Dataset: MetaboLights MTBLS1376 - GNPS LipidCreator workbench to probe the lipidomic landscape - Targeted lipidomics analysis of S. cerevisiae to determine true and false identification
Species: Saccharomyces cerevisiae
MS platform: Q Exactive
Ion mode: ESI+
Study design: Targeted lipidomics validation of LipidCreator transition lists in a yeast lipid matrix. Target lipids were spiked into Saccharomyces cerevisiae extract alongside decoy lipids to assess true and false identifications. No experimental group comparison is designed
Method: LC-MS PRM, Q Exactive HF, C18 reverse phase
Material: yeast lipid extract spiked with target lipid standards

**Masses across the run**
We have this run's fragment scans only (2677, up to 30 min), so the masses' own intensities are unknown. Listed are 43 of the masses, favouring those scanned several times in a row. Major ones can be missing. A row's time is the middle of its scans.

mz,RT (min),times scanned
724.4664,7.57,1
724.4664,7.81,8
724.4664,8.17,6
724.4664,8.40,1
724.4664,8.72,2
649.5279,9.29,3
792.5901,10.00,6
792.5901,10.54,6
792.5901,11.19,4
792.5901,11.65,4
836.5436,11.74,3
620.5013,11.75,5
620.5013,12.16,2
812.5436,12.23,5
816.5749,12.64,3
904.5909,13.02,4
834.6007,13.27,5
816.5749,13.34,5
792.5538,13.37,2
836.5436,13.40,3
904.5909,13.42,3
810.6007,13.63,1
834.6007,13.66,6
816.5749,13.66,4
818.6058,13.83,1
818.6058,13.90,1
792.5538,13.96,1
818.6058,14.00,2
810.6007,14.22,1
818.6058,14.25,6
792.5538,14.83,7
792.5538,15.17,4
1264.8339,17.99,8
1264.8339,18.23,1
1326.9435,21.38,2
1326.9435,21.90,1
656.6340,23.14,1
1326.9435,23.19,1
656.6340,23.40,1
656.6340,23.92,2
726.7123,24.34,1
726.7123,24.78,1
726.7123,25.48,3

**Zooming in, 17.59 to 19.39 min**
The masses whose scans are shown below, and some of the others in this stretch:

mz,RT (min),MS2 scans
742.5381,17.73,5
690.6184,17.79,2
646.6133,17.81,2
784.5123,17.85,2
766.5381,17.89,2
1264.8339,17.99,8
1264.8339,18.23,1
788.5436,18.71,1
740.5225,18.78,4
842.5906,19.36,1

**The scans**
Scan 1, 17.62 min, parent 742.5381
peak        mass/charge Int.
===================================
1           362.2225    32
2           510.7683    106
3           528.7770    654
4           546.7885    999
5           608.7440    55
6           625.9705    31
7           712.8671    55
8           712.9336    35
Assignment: Best ion formula, uncertain: C41H77NO8P+. A better scan would help confirm this. Much of the strong signal is not assigned to this ion.

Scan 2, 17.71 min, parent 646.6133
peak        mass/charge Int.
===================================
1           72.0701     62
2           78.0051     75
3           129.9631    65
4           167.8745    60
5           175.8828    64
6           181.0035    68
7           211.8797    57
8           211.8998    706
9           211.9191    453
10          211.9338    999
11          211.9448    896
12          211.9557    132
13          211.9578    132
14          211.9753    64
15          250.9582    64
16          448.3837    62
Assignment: Likely inorganic or metal-containing ion. Confidence 0.80.

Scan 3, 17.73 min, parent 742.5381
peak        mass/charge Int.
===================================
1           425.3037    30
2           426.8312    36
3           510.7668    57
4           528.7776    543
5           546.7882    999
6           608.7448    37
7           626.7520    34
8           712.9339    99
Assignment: Best ion formula, uncertain: C41H77NO8P+. A better scan would help confirm this. Much of the strong signal is not assigned to this ion.

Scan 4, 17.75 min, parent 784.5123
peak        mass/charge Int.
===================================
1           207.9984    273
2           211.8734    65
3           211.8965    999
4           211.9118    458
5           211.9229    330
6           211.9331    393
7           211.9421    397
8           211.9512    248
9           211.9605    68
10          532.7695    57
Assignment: Best ion formula, uncertain: C42H75NO10P+. Much of the strong signal is not assigned to this ion.

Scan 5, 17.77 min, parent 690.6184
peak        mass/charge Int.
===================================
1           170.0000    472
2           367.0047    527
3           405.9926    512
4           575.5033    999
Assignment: Likely inorganic or metal-containing ion. A better scan would help confirm this. Confidence 0.78.

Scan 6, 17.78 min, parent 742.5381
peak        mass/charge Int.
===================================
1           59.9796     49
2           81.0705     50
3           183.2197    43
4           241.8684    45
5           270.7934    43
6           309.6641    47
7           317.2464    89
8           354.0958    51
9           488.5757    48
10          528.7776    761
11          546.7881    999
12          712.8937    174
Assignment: Best ion formula, uncertain: C41H77NO8P+. A better scan would help confirm this. Much of the strong signal is not assigned to this ion.

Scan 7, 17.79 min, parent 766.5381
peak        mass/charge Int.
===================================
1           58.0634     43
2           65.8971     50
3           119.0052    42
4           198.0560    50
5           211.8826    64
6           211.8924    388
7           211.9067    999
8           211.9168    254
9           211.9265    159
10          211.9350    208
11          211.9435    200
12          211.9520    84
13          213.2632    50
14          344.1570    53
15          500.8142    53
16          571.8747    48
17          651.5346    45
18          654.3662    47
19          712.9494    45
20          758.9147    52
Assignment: Best ion formula, uncertain: C43H77NO8P+. A better scan would help confirm this. Much of the strong signal is not assigned to this ion.

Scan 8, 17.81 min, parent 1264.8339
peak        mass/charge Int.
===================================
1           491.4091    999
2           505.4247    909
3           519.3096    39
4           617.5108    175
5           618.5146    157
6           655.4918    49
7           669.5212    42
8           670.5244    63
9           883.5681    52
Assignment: A weak lead: CL 57:4, C66H120O17P2, [M+NH4]+. Confidence 0.62.
Peak formulas, by exact mass:
  491.4091 C31H55O4+
  505.4247 C32H57O4+

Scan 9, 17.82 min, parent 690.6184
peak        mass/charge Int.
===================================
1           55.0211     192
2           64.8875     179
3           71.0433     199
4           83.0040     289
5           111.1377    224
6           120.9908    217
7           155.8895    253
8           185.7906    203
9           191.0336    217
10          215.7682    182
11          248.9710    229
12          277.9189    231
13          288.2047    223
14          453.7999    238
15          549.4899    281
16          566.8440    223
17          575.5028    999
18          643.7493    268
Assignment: Likely inorganic or metal-containing ion. A better scan would help confirm this. Confidence 0.78.

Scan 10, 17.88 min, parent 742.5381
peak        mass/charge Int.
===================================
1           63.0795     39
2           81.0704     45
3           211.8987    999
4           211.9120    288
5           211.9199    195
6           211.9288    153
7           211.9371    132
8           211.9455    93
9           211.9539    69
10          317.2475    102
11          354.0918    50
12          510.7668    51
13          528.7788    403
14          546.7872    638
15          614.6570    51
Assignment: Best ion formula, uncertain: C41H77NO8P+. Much of the strong signal is not assigned to this ion.

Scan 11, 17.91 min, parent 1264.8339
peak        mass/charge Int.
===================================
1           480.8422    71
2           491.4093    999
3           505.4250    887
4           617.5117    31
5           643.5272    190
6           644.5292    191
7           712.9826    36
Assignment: A weak lead: CL 57:4, C66H120O17P2, [M+NH4]+. Confidence 0.63.
Peak formulas, by exact mass:
  491.4093 C31H55O4+
  505.4250 C32H57O4+

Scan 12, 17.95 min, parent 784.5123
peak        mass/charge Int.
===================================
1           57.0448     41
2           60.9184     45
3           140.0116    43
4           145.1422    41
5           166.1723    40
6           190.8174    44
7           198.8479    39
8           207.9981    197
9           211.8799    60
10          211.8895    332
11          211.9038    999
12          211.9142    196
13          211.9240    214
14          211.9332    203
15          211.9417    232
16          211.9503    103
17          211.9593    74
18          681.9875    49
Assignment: Best ion formula, uncertain: C42H75NO10P+. Much of the strong signal is not assigned to this ion.

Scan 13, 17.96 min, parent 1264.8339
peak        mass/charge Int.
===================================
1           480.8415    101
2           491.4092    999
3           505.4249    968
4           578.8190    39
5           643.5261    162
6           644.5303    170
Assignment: A weak lead: CL 57:4, C66H120O17P2, [M+NH4]+. Confidence 0.63.
Peak formulas, by exact mass:
  491.4092 C31H55O4+
  505.4249 C32H57O4+

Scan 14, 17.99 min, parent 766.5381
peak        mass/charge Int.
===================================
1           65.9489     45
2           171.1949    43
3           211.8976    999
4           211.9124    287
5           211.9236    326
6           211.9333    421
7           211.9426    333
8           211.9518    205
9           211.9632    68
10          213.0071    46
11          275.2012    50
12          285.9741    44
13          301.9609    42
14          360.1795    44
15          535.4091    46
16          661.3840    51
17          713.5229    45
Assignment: Best ion formula, uncertain: C43H77NO8P+. A better scan would help confirm this. Much of the strong signal is not assigned to this ion.

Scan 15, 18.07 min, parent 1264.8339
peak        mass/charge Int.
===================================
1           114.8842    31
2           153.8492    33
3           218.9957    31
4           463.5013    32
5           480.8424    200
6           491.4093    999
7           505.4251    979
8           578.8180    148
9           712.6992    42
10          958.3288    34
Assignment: A weak lead: CL 57:4, C66H120O17P2, [M+NH4]+. Confidence 0.63.
Peak formulas, by exact mass:
  491.4093 C31H55O4+
  505.4251 C32H57O4+

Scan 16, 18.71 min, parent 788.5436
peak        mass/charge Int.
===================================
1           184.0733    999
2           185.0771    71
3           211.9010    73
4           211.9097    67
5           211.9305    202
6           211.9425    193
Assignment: C42H79NO10P+; most likely C42H78NO10P as [M+H]+. No structure assigned. Confidence 0.81. Likely class: Glycerophospholipids.
Peak formulas, by exact mass:
  184.0733 C5H15NO4P+

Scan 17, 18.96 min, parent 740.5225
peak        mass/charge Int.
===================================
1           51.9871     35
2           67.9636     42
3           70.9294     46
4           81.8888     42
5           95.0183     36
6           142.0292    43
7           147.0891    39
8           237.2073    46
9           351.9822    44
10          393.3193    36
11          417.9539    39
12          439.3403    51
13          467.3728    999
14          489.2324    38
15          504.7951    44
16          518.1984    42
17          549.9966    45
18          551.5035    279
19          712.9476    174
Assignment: Best ion formula, uncertain: C41H75NO8P+. A better scan would help confirm this. Confidence 0.73.
Peak formulas, by exact mass:
  467.3728 C28H51O5+
  551.5035 C35H67O4+ loss of C6H8NO4P

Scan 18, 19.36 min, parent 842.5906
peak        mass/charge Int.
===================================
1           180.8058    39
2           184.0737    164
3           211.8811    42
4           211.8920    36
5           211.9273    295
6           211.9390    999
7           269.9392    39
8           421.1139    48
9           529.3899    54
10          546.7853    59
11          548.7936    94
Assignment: Best ion formula, uncertain: C46H85NO10P+. Much of the strong signal is not assigned to this ion.

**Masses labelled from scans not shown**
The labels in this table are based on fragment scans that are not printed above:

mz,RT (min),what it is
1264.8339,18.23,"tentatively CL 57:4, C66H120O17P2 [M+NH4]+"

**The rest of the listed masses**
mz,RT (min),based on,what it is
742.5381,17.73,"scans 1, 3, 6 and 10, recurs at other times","tentatively C41H77NO8P+ (the spectrum may be mixed) (perhaps background, or a peak's tail)"
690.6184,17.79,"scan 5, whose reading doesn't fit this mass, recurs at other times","unknown (perhaps background, or a peak's tail)"
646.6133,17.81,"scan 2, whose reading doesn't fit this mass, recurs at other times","unknown (perhaps background, or a peak's tail)"
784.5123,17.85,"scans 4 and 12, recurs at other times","tentatively C42H75NO10P+ (the spectrum may be mixed) (perhaps background, or a peak's tail)"
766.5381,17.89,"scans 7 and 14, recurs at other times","tentatively C43H77NO8P+ (the spectrum may be mixed) (perhaps background, or a peak's tail)"
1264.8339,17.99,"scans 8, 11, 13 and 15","tentatively CL 57:4, C66H120O17P2 [M+NH4]+"
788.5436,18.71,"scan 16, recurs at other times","probably C42H78NO10P [M+H]+ (perhaps background, or a peak's tail)"
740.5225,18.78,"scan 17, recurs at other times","tentatively C41H75NO8P+ (perhaps background, or a peak's tail)"
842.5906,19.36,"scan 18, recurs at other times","tentatively C46H85NO10P+ (the spectrum may be mixed) (perhaps background, or a peak's tail)"